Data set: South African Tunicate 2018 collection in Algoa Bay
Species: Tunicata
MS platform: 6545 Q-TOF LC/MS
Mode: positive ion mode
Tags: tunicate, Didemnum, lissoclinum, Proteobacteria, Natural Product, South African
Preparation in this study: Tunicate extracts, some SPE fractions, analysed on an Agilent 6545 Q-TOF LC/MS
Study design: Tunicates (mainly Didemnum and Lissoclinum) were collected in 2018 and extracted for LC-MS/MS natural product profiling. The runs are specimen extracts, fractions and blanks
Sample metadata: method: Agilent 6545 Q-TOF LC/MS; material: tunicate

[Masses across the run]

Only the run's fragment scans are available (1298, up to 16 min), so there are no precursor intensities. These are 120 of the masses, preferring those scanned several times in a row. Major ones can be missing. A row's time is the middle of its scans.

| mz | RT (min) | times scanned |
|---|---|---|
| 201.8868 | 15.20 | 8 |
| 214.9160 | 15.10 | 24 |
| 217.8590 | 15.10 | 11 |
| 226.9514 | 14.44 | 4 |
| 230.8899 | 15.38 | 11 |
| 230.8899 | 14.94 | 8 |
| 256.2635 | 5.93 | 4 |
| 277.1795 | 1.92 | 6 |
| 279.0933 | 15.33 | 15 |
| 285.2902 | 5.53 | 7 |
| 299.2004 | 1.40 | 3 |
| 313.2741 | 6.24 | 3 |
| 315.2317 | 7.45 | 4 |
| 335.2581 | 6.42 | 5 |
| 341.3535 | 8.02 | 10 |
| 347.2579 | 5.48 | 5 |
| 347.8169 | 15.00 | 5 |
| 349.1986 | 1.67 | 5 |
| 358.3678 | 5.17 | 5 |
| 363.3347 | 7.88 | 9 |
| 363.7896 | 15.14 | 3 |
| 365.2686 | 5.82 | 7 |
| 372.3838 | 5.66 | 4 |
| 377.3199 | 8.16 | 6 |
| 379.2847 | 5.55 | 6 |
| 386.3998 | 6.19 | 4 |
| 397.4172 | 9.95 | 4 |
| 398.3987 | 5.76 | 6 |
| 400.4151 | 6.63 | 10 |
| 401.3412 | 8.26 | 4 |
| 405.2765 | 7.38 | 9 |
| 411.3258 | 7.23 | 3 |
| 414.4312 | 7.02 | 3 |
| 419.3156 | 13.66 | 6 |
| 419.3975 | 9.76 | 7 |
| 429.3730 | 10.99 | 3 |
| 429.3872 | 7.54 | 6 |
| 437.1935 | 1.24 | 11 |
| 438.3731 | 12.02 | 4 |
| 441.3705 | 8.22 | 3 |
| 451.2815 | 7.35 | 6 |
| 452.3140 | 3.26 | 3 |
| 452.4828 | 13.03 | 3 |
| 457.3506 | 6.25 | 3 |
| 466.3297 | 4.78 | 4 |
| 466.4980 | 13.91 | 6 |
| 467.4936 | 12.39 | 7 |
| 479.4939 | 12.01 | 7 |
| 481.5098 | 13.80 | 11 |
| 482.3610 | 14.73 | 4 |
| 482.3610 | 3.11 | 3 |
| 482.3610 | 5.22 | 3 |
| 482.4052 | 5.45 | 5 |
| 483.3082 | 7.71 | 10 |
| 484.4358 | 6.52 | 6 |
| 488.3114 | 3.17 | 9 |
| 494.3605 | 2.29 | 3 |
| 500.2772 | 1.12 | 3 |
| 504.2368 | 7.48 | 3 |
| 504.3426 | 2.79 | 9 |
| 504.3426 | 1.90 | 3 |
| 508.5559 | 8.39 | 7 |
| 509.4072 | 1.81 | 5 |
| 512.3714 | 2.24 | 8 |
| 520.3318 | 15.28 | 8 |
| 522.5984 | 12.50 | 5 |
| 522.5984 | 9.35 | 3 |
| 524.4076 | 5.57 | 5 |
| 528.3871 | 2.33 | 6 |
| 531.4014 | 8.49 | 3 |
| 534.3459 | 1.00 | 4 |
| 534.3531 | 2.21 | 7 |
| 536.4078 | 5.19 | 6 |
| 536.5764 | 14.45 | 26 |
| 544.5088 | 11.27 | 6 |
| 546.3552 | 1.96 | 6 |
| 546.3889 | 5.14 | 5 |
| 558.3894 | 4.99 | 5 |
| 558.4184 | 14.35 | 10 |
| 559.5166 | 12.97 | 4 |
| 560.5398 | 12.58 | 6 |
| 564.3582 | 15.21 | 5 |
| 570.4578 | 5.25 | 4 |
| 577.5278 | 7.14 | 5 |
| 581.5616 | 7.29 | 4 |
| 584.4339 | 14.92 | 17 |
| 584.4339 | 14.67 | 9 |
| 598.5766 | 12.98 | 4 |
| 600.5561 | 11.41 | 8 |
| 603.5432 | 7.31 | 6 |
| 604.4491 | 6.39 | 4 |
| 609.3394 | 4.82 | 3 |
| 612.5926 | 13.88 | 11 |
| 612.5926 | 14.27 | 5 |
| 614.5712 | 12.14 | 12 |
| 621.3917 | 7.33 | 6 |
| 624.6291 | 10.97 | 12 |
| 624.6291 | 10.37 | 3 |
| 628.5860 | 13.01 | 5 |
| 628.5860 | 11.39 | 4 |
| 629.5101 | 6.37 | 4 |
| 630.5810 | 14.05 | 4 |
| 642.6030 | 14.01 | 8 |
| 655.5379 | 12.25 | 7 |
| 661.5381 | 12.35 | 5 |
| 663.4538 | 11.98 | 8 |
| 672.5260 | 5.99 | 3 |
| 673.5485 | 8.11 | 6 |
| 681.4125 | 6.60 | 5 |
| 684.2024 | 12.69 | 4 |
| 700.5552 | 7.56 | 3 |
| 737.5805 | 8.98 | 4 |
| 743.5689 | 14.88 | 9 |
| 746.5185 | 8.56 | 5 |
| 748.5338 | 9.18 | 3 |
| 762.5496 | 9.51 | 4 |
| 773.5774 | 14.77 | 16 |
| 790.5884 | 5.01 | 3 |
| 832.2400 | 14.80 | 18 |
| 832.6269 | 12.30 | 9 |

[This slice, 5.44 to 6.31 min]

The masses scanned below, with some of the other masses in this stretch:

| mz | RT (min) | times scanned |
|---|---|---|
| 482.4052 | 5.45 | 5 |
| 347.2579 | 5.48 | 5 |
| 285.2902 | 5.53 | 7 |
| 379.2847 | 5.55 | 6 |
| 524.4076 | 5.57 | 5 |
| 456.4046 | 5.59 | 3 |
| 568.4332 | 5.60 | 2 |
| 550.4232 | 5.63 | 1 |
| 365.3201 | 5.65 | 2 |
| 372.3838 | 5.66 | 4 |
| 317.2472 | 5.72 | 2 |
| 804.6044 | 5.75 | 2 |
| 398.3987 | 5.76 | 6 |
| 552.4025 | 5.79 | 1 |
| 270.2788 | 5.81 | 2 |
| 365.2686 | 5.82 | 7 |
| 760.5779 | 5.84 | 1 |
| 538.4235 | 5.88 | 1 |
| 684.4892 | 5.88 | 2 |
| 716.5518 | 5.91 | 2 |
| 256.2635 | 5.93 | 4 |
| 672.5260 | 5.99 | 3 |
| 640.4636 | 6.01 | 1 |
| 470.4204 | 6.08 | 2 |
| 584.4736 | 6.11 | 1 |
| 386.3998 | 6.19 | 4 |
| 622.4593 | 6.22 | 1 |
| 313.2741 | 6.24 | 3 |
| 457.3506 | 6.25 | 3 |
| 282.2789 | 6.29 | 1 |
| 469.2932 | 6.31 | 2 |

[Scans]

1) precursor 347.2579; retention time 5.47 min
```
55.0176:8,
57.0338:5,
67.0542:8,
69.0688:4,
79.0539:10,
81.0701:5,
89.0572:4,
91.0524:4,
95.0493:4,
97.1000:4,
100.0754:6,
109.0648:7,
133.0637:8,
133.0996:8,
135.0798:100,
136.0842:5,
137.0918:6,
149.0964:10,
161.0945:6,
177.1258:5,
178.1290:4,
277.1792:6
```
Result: Composition C22H35O3+; not identified further. (p = 0.95).
Peak formulas, by exact mass: 277.1792: C17H25O3+ loss of C5H10; 149.0964: C10H13O+; 135.0798: C9H11O+; 109.0648: C7H9O+; 95.0493: C6H7O+; 81.0701: C6H9+; 79.0539: C6H7+; 67.0542: C5H7+; 57.0338: C3H5O+; 55.0176: C3H3O+

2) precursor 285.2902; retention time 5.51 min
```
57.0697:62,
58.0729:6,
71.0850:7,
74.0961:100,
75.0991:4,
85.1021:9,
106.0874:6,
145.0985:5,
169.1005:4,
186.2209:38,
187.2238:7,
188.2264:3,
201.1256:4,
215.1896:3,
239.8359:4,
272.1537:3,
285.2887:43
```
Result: Ion C17H37N2O+, likely [M+H]+ of C17H36N2O; structure open. (p = 0.97).
Candidates for C17H36N2O [M+H]+, with the chance of each: 1-butyl-3-dodecylurea, CCCCCCCCCCCCNC(=O)NCCCC (19%); none of these (81%)
Peak formulas, by exact mass: 285.2887: C17H37N2O+ (precursor); 186.2209: C12H28N+ loss of C5H9NO; 85.1021: C6H13+; 74.0961: C4H12N+; 71.0850: C5H11+; 57.0697: C4H9+

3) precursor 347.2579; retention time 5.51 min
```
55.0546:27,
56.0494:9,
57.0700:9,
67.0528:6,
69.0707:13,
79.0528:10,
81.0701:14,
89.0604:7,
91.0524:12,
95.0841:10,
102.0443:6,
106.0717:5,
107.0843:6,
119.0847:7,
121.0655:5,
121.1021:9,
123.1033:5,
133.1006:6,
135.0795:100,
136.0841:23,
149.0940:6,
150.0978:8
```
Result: Composition C22H35O3+; not identified further. (p = 0.98).
Candidates for C22H38O5 [M+H-2H2O]+, with the chance of each: misoprostol, CCCCC(C)(O)CC=CC1C(O)CC(=O)C1CCCCCCC(=O)OC (25%); 16,16-dimethyl Prostaglandin E1, CCCCC(C)(C)C(O)C=CC1C(O)CC(=O)C1CCCCCCC(=O)O (6%); none of these (69%)
Peak formulas, by exact mass: 135.0795: C9H11O+; 133.1006: C10H13+; 121.0655: C8H9O+; 119.0847: C9H11+; 81.0701: C6H9+; 69.0707: C5H9+; 57.0700: C4H9+; 55.0546: C4H7+

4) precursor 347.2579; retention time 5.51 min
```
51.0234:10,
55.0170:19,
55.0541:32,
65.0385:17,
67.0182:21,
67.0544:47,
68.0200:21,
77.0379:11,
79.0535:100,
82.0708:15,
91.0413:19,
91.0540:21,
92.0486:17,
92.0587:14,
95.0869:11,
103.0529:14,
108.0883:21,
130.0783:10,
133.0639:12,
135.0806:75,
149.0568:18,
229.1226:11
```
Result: Composition C22H35O3+; not identified further. (p = 0.99).
Candidates for C22H38O5 [M+H-2H2O]+, with the chance of each: misoprostol, CCCCC(C)(O)CC=CC1C(O)CC(=O)C1CCCCCCC(=O)OC (23%); none of these (77%)
Peak formulas, by exact mass: 135.0806: C9H11O+; 133.0639: C9H9O+; 130.0783: C10H10+•; 91.0540: C7H7+; 79.0535: C6H7+; 77.0379: C6H5+; 67.0544: C5H7+; 67.0182: C4H3O+; 65.0385: C5H5+; 55.0541: C4H7+; 55.0170: C3H3O+; 51.0234: C4H3+

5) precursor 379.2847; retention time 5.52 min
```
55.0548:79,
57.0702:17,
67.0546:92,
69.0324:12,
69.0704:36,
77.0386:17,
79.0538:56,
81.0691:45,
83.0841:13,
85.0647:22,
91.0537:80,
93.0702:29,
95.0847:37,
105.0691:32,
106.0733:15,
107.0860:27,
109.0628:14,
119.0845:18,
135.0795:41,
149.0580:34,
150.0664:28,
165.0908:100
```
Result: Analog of 10-Gingerol (CCCCCCCCCC(O)CC(=O)CCc1ccc(O)c(OC)c1); mass difference +28.0313, +C2H4. That gives C23H38O4 ([M+H]+). The link is tentative.
Peak formulas, by exact mass: 165.0908: C10H13O2+; 119.0845: C9H11+; 107.0860: C8H11+; 105.0691: C8H9+; 95.0847: C7H11+; 93.0702: C7H9+; 91.0537: C7H7+; 85.0647: C5H9O+; 81.0691: C6H9+; 79.0538: C6H7+; 69.0704: C5H9+; 67.0546: C5H7+; 57.0702: C4H9+; 55.0548: C4H7+

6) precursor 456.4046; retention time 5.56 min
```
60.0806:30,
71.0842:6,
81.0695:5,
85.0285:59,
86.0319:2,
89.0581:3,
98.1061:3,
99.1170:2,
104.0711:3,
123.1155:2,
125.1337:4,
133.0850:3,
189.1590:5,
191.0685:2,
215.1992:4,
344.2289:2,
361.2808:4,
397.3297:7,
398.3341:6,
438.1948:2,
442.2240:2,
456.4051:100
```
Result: acylcarnitine; CAR 20:0; C27H53NO4; [M+H]+.
Peak formulas, by exact mass: 456.4051: C27H54NO4+ (precursor); 397.3297: C24H45O4+ loss of C3H9N; 104.0711: C4H10NO2+; 99.1170: C7H15+; 85.0285: C4H5O2+; 81.0695: C6H9+; 60.0806: C3H10N+

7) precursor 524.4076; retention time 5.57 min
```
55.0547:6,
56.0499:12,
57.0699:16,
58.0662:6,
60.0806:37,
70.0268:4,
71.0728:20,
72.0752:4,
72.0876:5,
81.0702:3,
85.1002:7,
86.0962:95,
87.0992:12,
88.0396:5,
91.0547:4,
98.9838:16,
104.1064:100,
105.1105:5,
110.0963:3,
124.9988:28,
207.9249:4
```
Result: Composition C27H59NO6P+; not identified further. (p = 1.00).
Peak formulas, by exact mass: 124.9988: C2H6O4P+; 104.1064: C5H14NO+; 98.9838: H4O4P+; 91.0547: C7H7+; 88.0396: C3H6NO2+; 86.0962: C5H12N+; 85.1002: C6H13+; 60.0806: C3H10N+; 57.0699: C4H9+; 56.0499: C3H6N+; 55.0547: C4H7+

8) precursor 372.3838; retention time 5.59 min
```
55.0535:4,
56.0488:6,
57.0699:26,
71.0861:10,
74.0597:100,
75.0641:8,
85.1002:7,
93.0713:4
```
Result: Ion C23H50NO2+, likely [M+H]+ of C23H49NO2; structure open. (p = 0.94).
Peak formulas, by exact mass: 85.1002: C6H13+; 74.0597: C3H8NO+; 71.0861: C5H11+; 57.0699: C4H9+; 56.0488: C3H6N+

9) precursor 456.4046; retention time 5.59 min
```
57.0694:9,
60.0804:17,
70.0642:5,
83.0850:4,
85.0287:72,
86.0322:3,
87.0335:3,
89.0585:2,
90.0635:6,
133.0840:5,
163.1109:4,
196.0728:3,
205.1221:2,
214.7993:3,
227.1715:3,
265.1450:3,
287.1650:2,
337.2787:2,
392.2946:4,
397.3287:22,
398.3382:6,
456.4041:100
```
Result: Fragments are those of a acylcarnitine. Mass fits CAR 20:0, C27H53NO4, as [M+H]+.
Peak formulas, by exact mass: 456.4041: C27H54NO4+ (precursor); 397.3287: C24H45O4+ loss of C3H9N; 163.1109: C11H15O+; 85.0287: C4H5O2+; 83.0850: C6H11+; 70.0642: C4H8N+; 60.0804: C3H10N+; 57.0694: C4H9+

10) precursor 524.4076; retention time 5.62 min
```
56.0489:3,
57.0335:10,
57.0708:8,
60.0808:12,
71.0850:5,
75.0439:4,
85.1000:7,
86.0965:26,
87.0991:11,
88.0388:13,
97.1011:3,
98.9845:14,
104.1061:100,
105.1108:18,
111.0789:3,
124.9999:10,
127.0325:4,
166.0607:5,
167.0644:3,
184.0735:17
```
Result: Composition C27H59NO6P+; not identified further. (p = 1.00).
Peak formulas, by exact mass: 184.0735: C5H15NO4P+; 124.9999: C2H6O4P+; 104.1061: C5H14NO+; 98.9845: H4O4P+; 88.0388: C3H6NO2+; 86.0965: C5H12N+; 75.0439: C3H7O2+; 71.0850: C5H11+; 60.0808: C3H10N+; 57.0708: C4H9+; 57.0335: C3H5O+

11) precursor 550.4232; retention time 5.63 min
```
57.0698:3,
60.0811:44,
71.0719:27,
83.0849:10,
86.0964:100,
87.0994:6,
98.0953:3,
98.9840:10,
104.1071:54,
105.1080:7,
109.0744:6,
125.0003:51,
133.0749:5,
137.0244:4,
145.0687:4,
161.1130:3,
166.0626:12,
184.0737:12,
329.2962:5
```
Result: Composition C29H61NO6P+; not identified further. Another ion of the same compound would help confirm this. (p = 0.96).
Peak formulas, by exact mass: 184.0737: C5H15NO4P+; 166.0626: C5H13NO3P+; 125.0003: C2H6O4P+; 104.1071: C5H14NO+; 98.9840: H4O4P+; 86.0964: C5H12N+; 83.0849: C6H11+; 60.0811: C3H10N+

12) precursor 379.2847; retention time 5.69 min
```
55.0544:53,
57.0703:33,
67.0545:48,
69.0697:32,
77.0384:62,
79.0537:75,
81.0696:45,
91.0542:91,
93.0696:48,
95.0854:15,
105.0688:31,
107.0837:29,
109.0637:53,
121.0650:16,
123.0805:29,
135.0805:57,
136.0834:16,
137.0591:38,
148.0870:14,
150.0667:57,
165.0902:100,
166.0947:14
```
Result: Ion C23H39O4+, likely [M+H]+ of C23H38O4; structure open. (p = 0.97).
Peak formulas, by exact mass: 165.0902: C10H13O2+; 150.0667: C9H10O2+•; 137.0591: C8H9O2+; 135.0805: C9H11O+; 123.0805: C8H11O+; 121.0650: C8H9O+; 95.0854: C7H11+; 93.0696: C7H9+; 91.0542: C7H7+; 81.0696: C6H9+; 79.0537: C6H7+; 77.0384: C6H5+; 69.0697: C5H9+; 67.0545: C5H7+; 57.0703: C4H9+; 55.0544: C4H7+

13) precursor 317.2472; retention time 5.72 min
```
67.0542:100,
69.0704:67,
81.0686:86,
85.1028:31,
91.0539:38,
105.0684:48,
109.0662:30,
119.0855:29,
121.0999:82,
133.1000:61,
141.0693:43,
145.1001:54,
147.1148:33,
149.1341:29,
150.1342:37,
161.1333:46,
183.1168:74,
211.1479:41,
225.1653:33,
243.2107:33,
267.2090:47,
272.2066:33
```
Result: Fragments with one fitting formula: 161.1333 C12H17+, 119.0855 C9H11+, 91.0539 C7H7+, 69.0704 C5H9+, 67.0542 C5H7+. Commonly read as 91.0539 (benzyl or tropylium), though other structures fit.

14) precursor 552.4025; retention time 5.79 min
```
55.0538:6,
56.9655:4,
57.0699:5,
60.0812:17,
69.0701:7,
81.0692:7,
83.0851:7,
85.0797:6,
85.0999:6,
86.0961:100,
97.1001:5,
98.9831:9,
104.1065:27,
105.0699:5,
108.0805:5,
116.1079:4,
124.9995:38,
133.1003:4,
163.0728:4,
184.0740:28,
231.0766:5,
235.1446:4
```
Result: Tentatively the lipid LPC 20:0 (C28H58NO7P, [M+H]+). (p = 0.59).
Peak formulas, by exact mass: 235.1446: C11H24O3P+; 184.0740: C5H15NO4P+; 133.1003: C10H13+; 124.9995: C2H6O4P+; 116.1079: C6H14NO+; 108.0805: C7H10N+; 105.0699: C8H9+; 104.1065: C5H14NO+; 86.0961: C5H12N+; 83.0851: C6H11+; 81.0692: C6H9+; 69.0701: C5H9+; 60.0812: C3H10N+; 57.0699: C4H9+; 55.0538: C4H7+

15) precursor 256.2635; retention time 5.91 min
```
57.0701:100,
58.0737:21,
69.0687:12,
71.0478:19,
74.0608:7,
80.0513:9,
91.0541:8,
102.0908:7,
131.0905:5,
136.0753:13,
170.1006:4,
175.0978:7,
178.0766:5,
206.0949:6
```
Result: Composition C16H34NO+; not identified further. (p = 1.00).
Peak formulas, by exact mass: 102.0908: C5H12NO+; 74.0608: C3H8NO+; 57.0701: C4H9+

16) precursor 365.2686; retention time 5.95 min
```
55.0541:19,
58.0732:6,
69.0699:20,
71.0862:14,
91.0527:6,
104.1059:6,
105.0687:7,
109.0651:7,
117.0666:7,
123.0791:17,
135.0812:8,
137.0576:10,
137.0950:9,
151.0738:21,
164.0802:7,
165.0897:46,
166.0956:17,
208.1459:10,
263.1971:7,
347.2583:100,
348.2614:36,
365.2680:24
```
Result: Composition C22H37O4+; not identified further. (p = 0.91).
Peak formulas, by exact mass: 365.2680: C22H37O4+ (precursor); 347.2583: C22H35O3+ loss of H2O; 208.1459: C13H20O2+•; 137.0950: C9H13O+; 135.0812: C9H11O+; 109.0651: C7H9O+; 71.0862: C5H11+; 69.0699: C5H9+; 55.0541: C4H7+

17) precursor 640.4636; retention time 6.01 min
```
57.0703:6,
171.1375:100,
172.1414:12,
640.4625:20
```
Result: Ion C32H66NO11+, likely [M+NH4]+ of C32H62O11; structure open. (p = 0.96).
Candidates for C32H62O11 [M+NH4]+, with the chance of each: CCCCCCCC(=O)OCCOCCOCCOCCOCCOCCOCCOCCOC(=O)CCCCCCC (49%); CCCCCCCC(=O)OCCOCCOCCOCCOCCOCCOCCOCCOC(=O)C(CC)CCCC (5%); none of these (46%)
Peak formulas, by exact mass: 640.4625: C32H66NO11+ (precursor); 171.1375: C10H19O2+; 57.0703: C4H9+

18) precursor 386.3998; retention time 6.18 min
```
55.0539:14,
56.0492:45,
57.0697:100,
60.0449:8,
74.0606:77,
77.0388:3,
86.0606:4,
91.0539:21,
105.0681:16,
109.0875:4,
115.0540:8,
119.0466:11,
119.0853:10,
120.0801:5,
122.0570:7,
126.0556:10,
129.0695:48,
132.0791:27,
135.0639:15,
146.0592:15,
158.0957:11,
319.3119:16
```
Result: Composition C24H52NO2+; not identified further. A better scan would help confirm this. (p = 0.92).
Candidates for C24H48O2 [M+NH4]+, with the chance of each: lignoceric acid, CCCCCCCCCCCCCCCCCCCCCCCC(=O)O (17%); Lauryl laurate, CCCCCCCCCCCCOC(=O)CCCCCCCCCCC (6%); Ethyl docosanoate, CCCCCCCCCCCCCCCCCCCCCC(=O)OCC (3%); none of these (74%)
Peak formulas, by exact mass: 86.0606: C4H8NO+; 74.0606: C3H8NO+; 60.0449: C2H6NO+; 57.0697: C4H9+; 56.0492: C3H6N+; 55.0539: C4H7+

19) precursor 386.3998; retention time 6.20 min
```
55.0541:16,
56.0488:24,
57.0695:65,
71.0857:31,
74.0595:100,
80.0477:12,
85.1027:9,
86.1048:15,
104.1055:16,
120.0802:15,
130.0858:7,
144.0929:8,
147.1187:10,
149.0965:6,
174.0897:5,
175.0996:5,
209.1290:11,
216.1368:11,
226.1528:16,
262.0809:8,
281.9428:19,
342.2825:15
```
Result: Ion formula probably C24H52NO2+. (p = 0.73).
Candidates for C24H48O2 [M+NH4]+, with the chance of each: lignoceric acid, CCCCCCCCCCCCCCCCCCCCCCCC(=O)O (25%); Lauryl laurate, CCCCCCCCCCCCOC(=O)CCCCCCCCCCC (5%); Ethyl docosanoate, CCCCCCCCCCCCCCCCCCCCCC(=O)OCC (4%); none of these (66%)
Peak formulas, by exact mass: 74.0595: C3H8NO+; 71.0857: C5H11+; 57.0695: C4H9+; 56.0488: C3H6N+; 55.0541: C4H7+

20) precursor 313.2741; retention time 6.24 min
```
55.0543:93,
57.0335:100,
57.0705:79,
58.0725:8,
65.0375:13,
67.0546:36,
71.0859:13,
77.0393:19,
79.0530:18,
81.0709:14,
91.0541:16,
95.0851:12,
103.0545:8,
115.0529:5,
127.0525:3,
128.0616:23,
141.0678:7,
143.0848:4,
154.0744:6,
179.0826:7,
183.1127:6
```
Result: Composition C19H37O3+; not identified further. (p = 1.00).
Candidates for C19H36O3 [M+H]+, with the chance of each: Glycidyl Palmitate, CCCCCCCCCCCCCCCC(=O)OCC1CO1 (9%); none of these (91%)
Peak formulas, by exact mass: 103.0545: C8H7+; 95.0851: C7H11+; 91.0541: C7H7+; 77.0393: C6H5+; 71.0859: C5H11+; 67.0546: C5H7+; 65.0375: C5H5+; 57.0705: C4H9+; 57.0335: C3H5O+; 55.0543: C4H7+

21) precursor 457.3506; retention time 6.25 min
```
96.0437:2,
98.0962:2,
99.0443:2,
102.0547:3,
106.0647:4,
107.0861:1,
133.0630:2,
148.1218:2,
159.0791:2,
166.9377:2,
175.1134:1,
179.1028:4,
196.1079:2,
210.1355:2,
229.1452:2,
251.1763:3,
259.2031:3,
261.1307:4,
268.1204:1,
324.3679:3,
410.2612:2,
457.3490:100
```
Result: Ion formula probably C24H50NaO6+. Another ion of the same compound would help confirm this.

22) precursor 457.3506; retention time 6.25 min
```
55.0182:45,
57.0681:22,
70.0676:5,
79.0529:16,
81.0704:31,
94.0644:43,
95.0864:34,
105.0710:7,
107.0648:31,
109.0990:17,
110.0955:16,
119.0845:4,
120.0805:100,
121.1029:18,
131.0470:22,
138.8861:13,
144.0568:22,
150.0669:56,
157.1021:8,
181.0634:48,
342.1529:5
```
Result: Fragments with one fitting formula: 120.0805 C8H10N+, 110.0955 C7H12N+, 94.0644 C6H8N+, 81.0704 C6H9+, 55.0182 C3H3O+. Commonly read as 120.0805 (phenylalanine immonium), though other structures fit.

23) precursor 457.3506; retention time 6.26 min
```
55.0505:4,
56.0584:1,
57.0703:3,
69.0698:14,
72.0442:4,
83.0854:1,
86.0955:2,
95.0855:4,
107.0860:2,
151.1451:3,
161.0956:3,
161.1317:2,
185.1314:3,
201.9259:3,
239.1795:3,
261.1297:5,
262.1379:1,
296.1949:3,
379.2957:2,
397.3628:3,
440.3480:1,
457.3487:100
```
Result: Fragments with one fitting formula: 161.1317 C12H17+, 107.0860 C8H11+, 95.0855 C7H11+, 86.0955 C5H12N+, 83.0854 C6H11+, 72.0442 C3H6NO+, 69.0698 C5H9+, 57.0703 C4H9+.

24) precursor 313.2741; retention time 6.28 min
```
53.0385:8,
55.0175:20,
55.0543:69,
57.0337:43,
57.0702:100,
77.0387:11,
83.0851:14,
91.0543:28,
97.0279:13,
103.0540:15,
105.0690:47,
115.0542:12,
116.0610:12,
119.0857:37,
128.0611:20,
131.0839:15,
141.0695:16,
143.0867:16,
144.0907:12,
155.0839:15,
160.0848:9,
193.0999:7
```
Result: Ion formula probably C19H37O3+. (p = 0.83).
Peak formulas, by exact mass: 119.0857: C9H11+; 105.0690: C8H9+; 103.0540: C8H7+; 97.0279: C5H5O2+; 91.0543: C7H7+; 83.0851: C6H11+; 77.0387: C6H5+; 57.0702: C4H9+; 57.0337: C3H5O+; 55.0543: C4H7+; 55.0175: C3H3O+; 53.0385: C4H5+

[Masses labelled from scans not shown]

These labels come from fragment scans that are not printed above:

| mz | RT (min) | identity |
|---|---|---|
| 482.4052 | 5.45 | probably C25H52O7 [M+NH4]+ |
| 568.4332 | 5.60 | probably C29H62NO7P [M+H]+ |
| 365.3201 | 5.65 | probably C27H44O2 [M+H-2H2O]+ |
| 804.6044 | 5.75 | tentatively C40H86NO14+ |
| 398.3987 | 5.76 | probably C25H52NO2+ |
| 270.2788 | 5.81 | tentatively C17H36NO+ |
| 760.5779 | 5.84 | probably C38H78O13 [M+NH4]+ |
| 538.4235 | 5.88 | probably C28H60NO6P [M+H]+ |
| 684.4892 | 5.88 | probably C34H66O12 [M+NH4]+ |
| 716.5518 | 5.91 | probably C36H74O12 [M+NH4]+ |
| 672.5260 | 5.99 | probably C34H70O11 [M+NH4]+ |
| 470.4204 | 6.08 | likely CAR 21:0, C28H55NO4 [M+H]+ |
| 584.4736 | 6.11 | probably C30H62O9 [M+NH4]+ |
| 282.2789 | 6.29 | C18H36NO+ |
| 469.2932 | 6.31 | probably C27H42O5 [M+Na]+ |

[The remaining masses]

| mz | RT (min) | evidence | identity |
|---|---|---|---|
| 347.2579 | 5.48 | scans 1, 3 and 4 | C22H35O3+ |
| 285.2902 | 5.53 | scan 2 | probably C17H36N2O [M+H]+ |
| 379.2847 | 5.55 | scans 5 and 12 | probably C23H38O4 [M+H]+ |
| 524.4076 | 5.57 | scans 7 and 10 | C27H59NO6P+ |
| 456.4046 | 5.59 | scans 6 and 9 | CAR 20:0, C27H53NO4 [M+H]+ |
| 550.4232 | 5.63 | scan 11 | probably C29H61NO6P+ |
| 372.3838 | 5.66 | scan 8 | probably C23H49NO2 [M+H]+ |
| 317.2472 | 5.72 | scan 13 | not assigned |
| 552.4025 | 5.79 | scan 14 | tentatively LPC 20:0, C28H58NO7P [M+H]+ |
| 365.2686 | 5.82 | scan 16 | C22H37O4+ |
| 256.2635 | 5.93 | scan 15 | C16H34NO+ |
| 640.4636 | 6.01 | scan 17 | probably C32H62O11 [M+NH4]+ |
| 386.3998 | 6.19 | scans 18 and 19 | probably C24H52NO2+ |
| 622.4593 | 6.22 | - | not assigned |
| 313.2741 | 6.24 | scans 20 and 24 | C19H37O3+ |
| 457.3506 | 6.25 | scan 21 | tentatively C24H50NaO6+ |